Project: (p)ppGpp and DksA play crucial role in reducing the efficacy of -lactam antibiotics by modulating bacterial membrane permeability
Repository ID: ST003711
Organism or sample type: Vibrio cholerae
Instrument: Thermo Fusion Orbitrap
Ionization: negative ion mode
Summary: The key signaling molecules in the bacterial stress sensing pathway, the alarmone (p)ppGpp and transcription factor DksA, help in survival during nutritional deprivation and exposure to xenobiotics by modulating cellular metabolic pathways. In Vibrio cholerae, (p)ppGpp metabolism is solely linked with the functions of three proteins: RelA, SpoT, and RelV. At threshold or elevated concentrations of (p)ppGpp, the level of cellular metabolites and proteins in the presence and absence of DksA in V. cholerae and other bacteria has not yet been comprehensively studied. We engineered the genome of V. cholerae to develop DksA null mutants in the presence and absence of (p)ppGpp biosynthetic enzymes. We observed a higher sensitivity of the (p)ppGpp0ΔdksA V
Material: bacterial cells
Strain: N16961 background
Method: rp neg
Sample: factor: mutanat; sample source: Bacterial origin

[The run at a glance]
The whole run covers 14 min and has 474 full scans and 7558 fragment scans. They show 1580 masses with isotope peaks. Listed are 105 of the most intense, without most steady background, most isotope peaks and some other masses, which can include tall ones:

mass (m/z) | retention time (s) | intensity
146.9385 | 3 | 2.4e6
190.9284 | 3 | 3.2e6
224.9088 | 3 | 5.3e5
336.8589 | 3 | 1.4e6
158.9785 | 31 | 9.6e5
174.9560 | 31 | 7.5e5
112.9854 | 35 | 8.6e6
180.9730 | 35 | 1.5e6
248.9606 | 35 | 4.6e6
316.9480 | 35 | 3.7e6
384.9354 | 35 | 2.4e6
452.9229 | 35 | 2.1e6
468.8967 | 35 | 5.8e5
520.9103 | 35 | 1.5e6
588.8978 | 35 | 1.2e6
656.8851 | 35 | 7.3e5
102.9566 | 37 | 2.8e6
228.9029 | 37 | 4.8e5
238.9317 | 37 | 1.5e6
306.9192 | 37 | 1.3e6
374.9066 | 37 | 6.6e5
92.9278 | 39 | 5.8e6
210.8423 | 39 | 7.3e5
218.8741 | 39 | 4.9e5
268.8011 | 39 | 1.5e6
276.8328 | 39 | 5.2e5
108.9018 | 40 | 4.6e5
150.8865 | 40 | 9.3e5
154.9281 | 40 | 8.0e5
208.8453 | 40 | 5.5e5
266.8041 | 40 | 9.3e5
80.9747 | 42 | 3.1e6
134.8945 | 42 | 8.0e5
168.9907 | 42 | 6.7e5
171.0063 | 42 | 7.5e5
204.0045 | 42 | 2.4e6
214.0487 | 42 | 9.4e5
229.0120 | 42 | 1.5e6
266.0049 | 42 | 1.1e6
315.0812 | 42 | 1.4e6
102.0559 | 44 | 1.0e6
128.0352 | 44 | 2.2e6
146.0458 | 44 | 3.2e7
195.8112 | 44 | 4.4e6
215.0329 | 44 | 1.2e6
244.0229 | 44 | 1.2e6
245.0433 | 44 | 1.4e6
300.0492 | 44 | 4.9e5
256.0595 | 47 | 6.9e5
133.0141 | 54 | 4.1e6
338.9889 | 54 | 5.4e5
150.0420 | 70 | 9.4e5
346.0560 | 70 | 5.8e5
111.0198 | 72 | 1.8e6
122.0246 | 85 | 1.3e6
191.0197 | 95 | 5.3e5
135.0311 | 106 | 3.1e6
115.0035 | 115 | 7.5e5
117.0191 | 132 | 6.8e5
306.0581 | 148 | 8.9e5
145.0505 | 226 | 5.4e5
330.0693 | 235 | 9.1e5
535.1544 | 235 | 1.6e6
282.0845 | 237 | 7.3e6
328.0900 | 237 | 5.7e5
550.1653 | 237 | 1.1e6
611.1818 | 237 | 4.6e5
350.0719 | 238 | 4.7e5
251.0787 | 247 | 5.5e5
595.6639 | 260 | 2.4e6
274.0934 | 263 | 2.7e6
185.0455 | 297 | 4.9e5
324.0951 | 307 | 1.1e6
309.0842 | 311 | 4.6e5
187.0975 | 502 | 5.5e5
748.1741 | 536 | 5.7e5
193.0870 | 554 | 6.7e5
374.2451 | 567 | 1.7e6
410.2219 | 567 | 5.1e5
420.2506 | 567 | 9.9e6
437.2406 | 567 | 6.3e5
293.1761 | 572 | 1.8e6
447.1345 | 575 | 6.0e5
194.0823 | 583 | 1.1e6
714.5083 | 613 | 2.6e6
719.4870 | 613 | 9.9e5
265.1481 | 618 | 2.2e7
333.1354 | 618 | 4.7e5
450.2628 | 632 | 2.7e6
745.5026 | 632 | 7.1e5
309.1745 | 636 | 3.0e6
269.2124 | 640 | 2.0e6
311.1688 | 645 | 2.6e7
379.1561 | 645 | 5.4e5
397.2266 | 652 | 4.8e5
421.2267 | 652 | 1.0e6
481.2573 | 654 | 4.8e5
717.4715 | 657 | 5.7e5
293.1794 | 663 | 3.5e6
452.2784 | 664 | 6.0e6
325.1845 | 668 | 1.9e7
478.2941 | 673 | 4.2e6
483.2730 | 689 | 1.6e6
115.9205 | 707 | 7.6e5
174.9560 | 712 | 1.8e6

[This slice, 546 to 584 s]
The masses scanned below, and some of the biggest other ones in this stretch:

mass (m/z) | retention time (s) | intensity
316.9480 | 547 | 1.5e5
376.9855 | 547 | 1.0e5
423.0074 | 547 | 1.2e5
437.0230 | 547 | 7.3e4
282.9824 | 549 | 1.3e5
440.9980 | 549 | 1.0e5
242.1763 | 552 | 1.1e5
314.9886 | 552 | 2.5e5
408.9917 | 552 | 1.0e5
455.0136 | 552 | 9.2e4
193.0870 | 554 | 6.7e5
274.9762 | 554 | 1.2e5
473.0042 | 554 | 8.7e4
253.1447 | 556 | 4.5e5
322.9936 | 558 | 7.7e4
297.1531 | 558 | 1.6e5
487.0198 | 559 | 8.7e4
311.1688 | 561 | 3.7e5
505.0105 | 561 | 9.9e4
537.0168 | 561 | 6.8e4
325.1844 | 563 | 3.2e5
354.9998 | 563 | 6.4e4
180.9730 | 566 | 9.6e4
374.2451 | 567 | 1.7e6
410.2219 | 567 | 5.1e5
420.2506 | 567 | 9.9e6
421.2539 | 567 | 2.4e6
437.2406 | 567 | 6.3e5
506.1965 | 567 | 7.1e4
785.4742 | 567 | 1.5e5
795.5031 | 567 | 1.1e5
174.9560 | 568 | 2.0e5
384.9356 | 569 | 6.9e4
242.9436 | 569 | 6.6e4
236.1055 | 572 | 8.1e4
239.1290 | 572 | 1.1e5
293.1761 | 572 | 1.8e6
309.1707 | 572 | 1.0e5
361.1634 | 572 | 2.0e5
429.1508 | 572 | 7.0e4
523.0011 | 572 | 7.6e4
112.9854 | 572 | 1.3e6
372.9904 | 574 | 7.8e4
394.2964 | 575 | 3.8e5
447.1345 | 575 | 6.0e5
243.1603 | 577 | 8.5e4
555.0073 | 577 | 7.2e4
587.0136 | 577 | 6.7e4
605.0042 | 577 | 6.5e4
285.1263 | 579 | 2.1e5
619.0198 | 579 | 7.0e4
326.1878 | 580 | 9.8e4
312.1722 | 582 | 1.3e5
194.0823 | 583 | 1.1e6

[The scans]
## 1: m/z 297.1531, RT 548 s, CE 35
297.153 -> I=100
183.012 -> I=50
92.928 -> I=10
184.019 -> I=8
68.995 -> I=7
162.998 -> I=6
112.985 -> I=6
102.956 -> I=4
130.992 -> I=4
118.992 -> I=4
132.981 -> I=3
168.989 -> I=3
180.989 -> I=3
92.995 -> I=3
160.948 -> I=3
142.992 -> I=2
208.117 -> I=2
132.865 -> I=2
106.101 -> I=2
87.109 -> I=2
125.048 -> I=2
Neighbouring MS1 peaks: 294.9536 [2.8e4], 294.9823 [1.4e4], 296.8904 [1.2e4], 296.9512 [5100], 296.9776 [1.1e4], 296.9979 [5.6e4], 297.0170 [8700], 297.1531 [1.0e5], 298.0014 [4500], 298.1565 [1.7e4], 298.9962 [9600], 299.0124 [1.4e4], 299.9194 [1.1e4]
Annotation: Likely formula C16H26O3S ([M-H]-, ion C16H25O3S-). Likely class: Benzene and substituted derivatives. This scan alone may not settle the call.
Fragment ions:
  297.153 C16H25O3S- precursor
  184.019 C8H8O3S-•
  183.012 C8H7O3S-

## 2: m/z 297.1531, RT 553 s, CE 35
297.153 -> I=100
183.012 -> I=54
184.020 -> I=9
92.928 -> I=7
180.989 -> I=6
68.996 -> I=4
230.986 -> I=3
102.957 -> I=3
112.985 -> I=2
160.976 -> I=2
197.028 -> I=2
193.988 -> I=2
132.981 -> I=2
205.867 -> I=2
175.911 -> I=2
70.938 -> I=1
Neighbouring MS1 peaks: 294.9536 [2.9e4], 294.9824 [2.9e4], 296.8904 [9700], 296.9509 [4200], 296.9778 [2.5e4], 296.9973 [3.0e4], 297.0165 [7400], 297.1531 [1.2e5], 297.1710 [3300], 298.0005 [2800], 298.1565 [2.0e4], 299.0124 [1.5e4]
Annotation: Likely formula C16H26O3S ([M-H]-, ion C16H25O3S-). Likely class: Benzene and substituted derivatives. This scan alone may not settle the call.
Fragment ions:
  297.153 C16H25O3S- precursor
  184.020 C8H8O3S-•
  183.012 C8H7O3S-

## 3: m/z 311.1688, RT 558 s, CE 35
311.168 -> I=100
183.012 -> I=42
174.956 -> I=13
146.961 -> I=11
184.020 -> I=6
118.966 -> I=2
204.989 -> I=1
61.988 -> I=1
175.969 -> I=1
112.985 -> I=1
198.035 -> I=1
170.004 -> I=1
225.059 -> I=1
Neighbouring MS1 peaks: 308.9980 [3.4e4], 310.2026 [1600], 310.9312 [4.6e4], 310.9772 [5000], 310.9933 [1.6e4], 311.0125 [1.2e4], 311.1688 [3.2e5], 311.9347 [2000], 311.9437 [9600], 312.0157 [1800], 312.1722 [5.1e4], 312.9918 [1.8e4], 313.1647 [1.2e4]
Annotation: Likely formula C17H28O3S ([M-H]-, ion C17H27O3S-). Likely class: Benzene and substituted derivatives.
Structure candidates for C17H28O3S [M-H]-, most likely first:
  4-undecan-3-ylbenzenesulfonic acid, CCCCCCCCC(CC)c1ccc(S(=O)(=O)O)cc1, p=0.12
  4-undecan-6-ylbenzenesulfonic acid, CCCCCC(CCCCC)c1ccc(S(=O)(=O)O)cc1, p=0.11
  4-undecan-2-ylbenzenesulfonic acid, CCCCCCCCCC(C)c1ccc(S(=O)(=O)O)cc1, p=0.06
  C11-LAS, CCCCCCC(CCCC)c1ccc(S(=O)(=O)O)cc1, p=0.05
  none of these, p=0.66
Fragment ions:
  311.168 C17H27O3S- precursor
  184.020 C8H8O3S-•
  183.012 C8H7O3S-

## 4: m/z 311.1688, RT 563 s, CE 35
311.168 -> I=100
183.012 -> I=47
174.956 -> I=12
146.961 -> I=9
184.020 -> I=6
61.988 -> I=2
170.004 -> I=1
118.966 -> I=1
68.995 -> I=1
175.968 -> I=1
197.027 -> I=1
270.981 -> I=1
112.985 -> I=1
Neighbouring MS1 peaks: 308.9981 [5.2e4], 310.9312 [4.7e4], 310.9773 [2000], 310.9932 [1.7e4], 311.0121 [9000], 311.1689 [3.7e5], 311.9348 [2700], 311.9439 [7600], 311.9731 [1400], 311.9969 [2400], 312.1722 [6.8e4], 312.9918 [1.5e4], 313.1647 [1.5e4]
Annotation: Likely formula C17H28O3S ([M-H]-, ion C17H27O3S-). Likely class: Benzene and substituted derivatives.
Structure candidates for C17H28O3S [M-H]-, most likely first:
  4-undecan-3-ylbenzenesulfonic acid, CCCCCCCCC(CC)c1ccc(S(=O)(=O)O)cc1, p=0.12
  4-undecan-6-ylbenzenesulfonic acid, CCCCCC(CCCCC)c1ccc(S(=O)(=O)O)cc1, p=0.11
  4-undecan-2-ylbenzenesulfonic acid, CCCCCCCCCC(C)c1ccc(S(=O)(=O)O)cc1, p=0.06
  C11-LAS, CCCCCCC(CCCC)c1ccc(S(=O)(=O)O)cc1, p=0.05
  none of these, p=0.66
Fragment ions:
  311.168 C17H27O3S- precursor
  184.020 C8H8O3S-•
  183.012 C8H7O3S-

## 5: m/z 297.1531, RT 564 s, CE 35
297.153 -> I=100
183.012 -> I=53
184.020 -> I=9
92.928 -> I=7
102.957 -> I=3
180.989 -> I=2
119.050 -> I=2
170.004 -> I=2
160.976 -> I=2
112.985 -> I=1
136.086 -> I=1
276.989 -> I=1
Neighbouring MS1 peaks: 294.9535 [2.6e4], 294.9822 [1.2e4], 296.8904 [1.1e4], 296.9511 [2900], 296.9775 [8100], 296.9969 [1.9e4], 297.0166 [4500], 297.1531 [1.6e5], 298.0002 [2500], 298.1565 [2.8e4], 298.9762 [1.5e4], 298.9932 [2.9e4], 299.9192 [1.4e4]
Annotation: Likely formula C16H26O3S ([M-H]-, ion C16H25O3S-). Likely class: Benzene and substituted derivatives.
Structure candidates for C16H26O3S [M-H]-, most likely first:
  4-decan-3-ylbenzenesulfonic acid, CCCCCCCC(CC)c1ccc(S(=O)(=O)O)cc1, p=0.18
  4-decan-2-ylbenzenesulfonic acid, CCCCCCCCC(C)c1ccc(S(=O)(=O)O)cc1, p=0.07
  4-decylbenzenesulfonic acid, CCCCCCCCCCc1ccc(S(=O)(=O)O)cc1, p=0.05
  4-decan-5-ylbenzenesulfonic acid, CCCCCC(CCCC)c1ccc(S(=O)(=O)O)cc1, p=0.04
  C10-LAS, CCCCCCC(CCC)c1ccc(S(=O)(=O)O)cc1, p=0.04
  none of these, p=0.62
Fragment ions:
  297.153 C16H25O3S- precursor
  184.020 C8H8O3S-•
  183.012 C8H7O3S-

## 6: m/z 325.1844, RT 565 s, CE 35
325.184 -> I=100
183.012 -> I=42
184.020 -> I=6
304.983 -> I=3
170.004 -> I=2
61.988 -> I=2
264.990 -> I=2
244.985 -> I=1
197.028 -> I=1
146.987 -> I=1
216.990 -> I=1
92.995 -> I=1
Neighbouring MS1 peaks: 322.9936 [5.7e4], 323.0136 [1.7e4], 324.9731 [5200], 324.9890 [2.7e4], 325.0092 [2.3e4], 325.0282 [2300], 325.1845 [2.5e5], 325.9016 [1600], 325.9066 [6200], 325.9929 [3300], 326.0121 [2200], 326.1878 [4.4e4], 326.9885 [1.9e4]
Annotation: Likely formula C18H30O3S ([M-H]-, ion C18H29O3S-). Likely class: Benzene and substituted derivatives.
Structure candidates for C18H30O3S [M-H]-, most likely first:
  4-dodecan-3-ylbenzenesulfonic acid, CCCCCCCCCC(CC)c1ccc(S(=O)(=O)O)cc1, p=0.11
  4-dodecan-6-ylbenzenesulfonic acid, CCCCCCC(CCCCC)c1ccc(S(=O)(=O)O)cc1, p=0.11
  4-dodecan-2-ylbenzenesulfonic acid, CCCCCCCCCCC(C)c1ccc(S(=O)(=O)O)cc1, p=0.06
  Dodecylbenzenesulfonic acid, CCCCCCCCCCCCc1ccc(S(=O)(=O)O)cc1, p=0.05
  none of these, p=0.67
Fragment ions:
  325.184 C18H29O3S- precursor
  184.020 C8H8O3S-•
  183.012 C8H7O3S-

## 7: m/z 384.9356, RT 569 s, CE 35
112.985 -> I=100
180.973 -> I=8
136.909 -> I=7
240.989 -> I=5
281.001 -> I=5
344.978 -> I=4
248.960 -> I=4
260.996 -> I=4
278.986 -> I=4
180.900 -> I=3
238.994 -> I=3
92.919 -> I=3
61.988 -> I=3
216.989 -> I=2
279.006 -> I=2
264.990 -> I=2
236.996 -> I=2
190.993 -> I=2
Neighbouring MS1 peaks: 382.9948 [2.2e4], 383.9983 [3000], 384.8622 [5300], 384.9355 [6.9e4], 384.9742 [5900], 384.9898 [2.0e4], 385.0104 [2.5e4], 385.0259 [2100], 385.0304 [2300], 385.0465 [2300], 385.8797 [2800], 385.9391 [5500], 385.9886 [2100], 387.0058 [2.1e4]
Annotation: Reads as salt cluster ion (C6O6F9Na2-).

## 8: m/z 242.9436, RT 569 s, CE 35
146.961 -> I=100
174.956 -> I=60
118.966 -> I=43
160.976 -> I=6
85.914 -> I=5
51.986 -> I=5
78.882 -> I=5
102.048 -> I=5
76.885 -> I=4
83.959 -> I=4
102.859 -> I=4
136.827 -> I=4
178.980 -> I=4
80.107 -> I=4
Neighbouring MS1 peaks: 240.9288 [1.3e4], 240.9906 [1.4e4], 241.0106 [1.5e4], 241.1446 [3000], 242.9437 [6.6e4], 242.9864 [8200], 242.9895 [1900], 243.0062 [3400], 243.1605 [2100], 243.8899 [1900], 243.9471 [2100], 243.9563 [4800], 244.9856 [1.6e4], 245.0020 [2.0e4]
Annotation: Reads as inorganic or metal-containing ion. This scan alone may not settle the call.

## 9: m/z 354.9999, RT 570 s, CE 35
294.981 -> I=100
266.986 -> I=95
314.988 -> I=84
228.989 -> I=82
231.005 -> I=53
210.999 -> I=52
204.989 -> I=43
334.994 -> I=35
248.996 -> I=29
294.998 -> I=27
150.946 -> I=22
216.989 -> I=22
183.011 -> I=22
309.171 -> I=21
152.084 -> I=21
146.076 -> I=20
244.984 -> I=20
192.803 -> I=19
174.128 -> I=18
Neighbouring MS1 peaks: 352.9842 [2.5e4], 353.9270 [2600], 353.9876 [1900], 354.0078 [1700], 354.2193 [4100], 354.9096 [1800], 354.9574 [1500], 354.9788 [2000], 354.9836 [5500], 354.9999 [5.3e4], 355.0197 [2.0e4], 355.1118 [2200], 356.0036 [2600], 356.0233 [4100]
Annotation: Precursor loses HF to 334.994. Formula: undetermined. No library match.

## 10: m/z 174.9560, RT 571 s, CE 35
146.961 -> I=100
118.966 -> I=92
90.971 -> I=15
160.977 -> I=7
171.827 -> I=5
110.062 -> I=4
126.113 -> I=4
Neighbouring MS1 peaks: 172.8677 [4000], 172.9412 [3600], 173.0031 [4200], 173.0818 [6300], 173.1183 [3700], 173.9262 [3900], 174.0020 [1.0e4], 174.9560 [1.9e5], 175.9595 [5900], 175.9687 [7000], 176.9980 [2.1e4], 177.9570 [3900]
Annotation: Reads as calcium adduct ion (CaC3H3O6-).

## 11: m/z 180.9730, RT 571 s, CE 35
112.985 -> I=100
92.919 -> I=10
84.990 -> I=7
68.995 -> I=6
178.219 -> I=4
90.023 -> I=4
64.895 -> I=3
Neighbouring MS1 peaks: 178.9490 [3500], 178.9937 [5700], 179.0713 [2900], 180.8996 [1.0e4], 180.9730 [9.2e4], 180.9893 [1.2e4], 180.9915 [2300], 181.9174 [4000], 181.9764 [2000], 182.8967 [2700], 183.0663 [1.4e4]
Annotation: [M-H+HCOONa]- of C2HF3O2; best candidate, uncertain: Trifluoroacetic acid, O=C(O)C(F)(F)F. Another ion of the same compound would help confirm this.
Fragment ions:
  112.985 C2F3O2- loss of CHNaO2
  84.990 CF3O- loss of C2HNaO3
  68.995 CF3-

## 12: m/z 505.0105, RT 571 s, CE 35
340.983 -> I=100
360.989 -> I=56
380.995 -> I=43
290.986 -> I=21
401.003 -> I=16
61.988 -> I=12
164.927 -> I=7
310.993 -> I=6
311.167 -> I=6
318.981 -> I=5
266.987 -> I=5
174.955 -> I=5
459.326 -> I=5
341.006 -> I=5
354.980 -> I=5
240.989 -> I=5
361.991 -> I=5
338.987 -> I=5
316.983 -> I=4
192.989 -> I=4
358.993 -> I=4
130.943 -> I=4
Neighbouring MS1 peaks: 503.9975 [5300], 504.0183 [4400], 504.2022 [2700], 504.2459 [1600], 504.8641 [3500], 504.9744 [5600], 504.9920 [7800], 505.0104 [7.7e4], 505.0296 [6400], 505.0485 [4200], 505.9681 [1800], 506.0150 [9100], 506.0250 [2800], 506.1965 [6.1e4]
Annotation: Reads as inorganic or metal-containing ion.

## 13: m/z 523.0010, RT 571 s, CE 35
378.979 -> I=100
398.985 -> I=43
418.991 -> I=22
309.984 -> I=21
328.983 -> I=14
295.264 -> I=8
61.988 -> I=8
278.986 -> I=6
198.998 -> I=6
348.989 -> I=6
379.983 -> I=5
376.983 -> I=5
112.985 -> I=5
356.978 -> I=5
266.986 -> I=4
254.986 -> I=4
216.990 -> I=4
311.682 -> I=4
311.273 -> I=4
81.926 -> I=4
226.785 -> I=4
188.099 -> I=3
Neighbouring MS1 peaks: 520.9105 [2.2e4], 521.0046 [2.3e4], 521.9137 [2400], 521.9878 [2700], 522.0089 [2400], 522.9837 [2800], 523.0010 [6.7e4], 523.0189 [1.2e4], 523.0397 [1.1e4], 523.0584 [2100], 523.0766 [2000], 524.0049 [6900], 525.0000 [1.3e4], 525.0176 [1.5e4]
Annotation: Reads as inorganic or metal-containing ion.

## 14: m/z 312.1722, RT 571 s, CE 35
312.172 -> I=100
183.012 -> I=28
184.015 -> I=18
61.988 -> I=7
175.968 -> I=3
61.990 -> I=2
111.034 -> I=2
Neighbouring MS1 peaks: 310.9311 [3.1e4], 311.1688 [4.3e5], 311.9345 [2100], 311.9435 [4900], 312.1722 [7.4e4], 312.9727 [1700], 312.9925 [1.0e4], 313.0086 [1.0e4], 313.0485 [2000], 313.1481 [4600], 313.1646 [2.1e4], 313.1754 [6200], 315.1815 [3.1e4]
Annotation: Ion formula C17H27O3S-; adduct and structure open. Likely class: Benzene and substituted derivatives. The selected precursor is its M+1 isotope peak.

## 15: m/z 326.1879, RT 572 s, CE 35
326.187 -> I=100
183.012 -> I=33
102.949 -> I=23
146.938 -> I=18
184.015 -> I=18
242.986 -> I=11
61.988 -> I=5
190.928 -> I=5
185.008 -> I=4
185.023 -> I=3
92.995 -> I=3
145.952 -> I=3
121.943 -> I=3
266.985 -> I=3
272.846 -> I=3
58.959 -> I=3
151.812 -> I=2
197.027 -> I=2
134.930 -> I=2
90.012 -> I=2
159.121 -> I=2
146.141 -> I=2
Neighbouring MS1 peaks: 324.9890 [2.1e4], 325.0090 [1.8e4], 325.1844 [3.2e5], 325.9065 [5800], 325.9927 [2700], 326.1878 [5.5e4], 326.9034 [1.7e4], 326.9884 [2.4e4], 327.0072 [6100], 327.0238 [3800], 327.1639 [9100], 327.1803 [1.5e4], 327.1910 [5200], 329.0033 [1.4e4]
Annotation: Ion formula C18H29O3S-; adduct and structure open. The selected precursor is its M+1 isotope peak.

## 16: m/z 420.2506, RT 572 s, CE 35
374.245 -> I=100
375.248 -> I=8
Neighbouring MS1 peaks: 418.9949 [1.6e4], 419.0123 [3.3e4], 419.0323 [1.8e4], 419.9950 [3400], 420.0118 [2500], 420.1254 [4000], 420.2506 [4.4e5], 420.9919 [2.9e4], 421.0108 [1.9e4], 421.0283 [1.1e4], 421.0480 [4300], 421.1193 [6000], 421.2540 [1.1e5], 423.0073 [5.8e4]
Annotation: Ion formula probably C22H34N3O5-. Likely class: Benzene and substituted derivatives.
Fragment ions:
  374.245 C21H32N3O3- loss of CH2O2

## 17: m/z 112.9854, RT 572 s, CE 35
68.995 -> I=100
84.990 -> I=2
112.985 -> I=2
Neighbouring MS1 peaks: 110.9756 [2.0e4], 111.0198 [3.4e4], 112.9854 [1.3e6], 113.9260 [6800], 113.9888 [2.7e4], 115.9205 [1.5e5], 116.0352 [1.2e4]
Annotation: Likely Trifluoroacetic acid, O=C(O)C(F)(F)F (C2HF3O2, [M-H]-). Likely class: Carboxylic acids and derivatives.
Structure candidates for C2HF3O2 [M-H]-, most likely first:
  Trifluoroacetic acid, O=C(O)C(F)(F)F, p=0.81
  none of these, p=0.19
Fragment ions:
  112.985 C2F3O2- precursor
  68.995 CF3- loss of CO2

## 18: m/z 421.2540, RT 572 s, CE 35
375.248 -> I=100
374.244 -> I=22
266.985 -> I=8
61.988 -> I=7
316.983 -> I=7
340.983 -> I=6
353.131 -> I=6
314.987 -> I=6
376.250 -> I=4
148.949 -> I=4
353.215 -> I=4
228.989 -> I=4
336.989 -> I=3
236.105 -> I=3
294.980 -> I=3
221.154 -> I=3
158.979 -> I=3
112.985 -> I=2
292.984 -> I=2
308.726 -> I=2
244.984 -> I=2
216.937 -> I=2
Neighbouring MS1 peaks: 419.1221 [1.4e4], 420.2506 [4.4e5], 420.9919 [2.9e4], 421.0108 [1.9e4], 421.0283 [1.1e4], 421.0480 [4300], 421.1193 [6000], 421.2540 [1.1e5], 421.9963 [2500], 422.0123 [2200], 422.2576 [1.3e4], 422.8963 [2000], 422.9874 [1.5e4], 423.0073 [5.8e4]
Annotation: Ion formula probably C22H34N3O5-. The selected precursor is its M+1 isotope peak.

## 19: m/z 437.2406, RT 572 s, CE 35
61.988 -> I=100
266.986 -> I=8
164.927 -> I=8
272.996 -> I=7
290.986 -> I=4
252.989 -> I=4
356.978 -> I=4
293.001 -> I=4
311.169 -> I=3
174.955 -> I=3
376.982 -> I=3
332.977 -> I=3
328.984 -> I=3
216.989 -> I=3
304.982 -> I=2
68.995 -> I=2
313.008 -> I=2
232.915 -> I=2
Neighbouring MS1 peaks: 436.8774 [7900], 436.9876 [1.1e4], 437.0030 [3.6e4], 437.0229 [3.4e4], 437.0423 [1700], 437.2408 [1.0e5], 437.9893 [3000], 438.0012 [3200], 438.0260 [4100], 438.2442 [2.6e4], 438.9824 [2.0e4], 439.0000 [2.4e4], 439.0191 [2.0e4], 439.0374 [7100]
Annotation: Elutes with scan 16, and together they fit one molecule, C21H33N3O3, as [M+HCOO]- there and [M+NO3]- here. Going by this scan only: Formula candidates: C21H33N4O6- 0.14. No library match.

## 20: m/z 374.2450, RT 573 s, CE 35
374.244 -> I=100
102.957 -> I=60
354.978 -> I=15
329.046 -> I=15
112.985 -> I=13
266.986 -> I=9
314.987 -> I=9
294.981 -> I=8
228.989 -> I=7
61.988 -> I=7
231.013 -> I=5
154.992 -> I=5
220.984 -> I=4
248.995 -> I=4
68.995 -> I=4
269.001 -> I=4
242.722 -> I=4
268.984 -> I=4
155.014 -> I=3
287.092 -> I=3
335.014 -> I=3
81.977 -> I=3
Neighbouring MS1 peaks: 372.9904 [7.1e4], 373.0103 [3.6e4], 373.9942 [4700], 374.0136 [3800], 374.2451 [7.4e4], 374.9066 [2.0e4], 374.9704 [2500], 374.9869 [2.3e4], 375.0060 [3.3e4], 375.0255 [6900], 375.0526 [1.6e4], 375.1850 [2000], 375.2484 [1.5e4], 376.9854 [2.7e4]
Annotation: Appears at about the same time as scan 16, and the two masses fit one molecule, C21H33N3O3, as [M+HCOO]- there and [M-H]- here. The ion is then C21H32N3O3-.

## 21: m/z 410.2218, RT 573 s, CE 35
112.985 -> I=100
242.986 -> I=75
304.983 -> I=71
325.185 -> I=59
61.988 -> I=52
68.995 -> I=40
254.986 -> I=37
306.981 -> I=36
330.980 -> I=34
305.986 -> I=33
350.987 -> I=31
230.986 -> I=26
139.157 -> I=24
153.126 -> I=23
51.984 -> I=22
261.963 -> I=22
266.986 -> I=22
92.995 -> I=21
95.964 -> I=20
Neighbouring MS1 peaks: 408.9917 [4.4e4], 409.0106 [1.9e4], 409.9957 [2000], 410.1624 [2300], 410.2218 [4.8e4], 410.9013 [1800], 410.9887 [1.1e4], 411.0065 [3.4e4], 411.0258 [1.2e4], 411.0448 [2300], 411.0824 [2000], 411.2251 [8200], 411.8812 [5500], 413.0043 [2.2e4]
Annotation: Comes out with scan 16, and the two masses fit one molecule, C21H33N3O3, as [M+HCOO]- there and [M+Cl]- here. So this ion is probably C21H33ClN3O3-.

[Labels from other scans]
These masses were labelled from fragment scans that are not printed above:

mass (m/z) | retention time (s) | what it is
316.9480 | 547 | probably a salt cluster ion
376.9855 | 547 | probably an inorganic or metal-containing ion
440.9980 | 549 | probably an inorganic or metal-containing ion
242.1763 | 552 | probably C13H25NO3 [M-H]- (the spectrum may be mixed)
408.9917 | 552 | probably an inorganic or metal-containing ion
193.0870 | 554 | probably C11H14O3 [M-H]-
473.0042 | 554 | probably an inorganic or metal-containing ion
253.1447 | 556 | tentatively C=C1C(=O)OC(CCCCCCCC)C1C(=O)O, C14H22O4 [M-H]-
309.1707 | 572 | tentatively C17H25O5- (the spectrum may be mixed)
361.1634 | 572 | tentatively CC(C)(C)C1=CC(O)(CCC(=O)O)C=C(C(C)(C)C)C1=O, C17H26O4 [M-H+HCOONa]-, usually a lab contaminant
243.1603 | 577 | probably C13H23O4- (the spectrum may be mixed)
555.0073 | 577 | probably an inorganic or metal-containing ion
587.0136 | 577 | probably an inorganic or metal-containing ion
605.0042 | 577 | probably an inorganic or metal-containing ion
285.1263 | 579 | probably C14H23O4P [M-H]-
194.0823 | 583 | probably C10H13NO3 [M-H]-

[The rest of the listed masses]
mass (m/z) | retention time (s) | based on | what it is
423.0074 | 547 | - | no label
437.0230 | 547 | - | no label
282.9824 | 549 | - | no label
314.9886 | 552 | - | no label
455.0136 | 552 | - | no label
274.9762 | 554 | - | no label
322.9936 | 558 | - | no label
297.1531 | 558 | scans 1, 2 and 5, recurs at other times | probably C16H26O3S [M-H]- (perhaps background, or a peak's tail)
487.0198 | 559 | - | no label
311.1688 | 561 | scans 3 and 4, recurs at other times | probably C17H28O3S [M-H]- (perhaps background, or a peak's tail)
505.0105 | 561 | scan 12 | probably an inorganic or metal-containing ion
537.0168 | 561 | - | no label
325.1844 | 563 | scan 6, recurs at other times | probably C18H30O3S [M-H]- (perhaps background, or a peak's tail)
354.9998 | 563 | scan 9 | no label
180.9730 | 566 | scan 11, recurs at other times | tentatively Trifluoroacetic acid, C2HF3O2 [M-H+HCOONa]-, usually a lab contaminant (perhaps background, or a peak's tail)
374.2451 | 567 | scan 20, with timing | probably [M-H]- of the molecule that gives 420.2506 (tentatively C21H33N3O3)
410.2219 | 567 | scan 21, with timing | probably [M+Cl]- of the molecule that gives 420.2506 (tentatively C21H33N3O3)
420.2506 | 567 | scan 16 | tentatively C22H34N3O5-, which with 374.2451, 410.2219 and 437.2406 fits [M+HCOO]- of C21H33N3O3
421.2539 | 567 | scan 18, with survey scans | probably an isotope peak of 420.2506
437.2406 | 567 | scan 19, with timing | probably [M+NO3]- of the molecule that gives 420.2506 (tentatively C21H33N3O3)
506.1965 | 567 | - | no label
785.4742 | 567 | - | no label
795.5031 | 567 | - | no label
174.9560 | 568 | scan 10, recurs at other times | probably a calcium adduct ion (perhaps background, or a peak's tail)
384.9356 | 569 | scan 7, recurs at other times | probably a salt cluster ion (perhaps background, or a peak's tail)
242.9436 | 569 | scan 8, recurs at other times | probably an inorganic or metal-containing ion (perhaps background, or a peak's tail)
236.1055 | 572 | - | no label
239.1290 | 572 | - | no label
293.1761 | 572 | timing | probably [M-H]- of the molecule that gives 361.1634 (tentatively CC(C)(C)C1=CC(O)(CCC(=O)O)C=C(C(C)(C)C)C1=O), usually a lab contaminant
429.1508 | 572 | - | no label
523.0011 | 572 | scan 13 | probably an inorganic or metal-containing ion
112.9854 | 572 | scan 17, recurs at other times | likely Trifluoroacetic acid, C2HF3O2 [M-H]-, usually a lab contaminant (perhaps background, or a peak's tail)
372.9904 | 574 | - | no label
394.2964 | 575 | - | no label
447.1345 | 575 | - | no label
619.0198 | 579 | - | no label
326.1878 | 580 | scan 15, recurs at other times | perhaps an isotope peak of C18H29O3S- (perhaps background, or a peak's tail)
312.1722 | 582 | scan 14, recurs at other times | perhaps an isotope peak of C17H27O3S- (perhaps background, or a peak's tail)

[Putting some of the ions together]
- At 567 s, 4 masses probably come from one molecule, C21H33N3O3: 420.2506 [M+HCOO]-, 374.2451 [M-H]-, 410.2219 [M+Cl]- and 437.2406 [M+NO3]-.
- At 572 s, 2 masses probably come from one molecule, tentatively CC(C)(C)C1=CC(O)(CCC(=O)O)C=C(C(C)(C)C)C1=O (C17H26O4), usually a lab contaminant: 361.1634 [M-H+HCOONa]- and 293.1761 [M-H]-.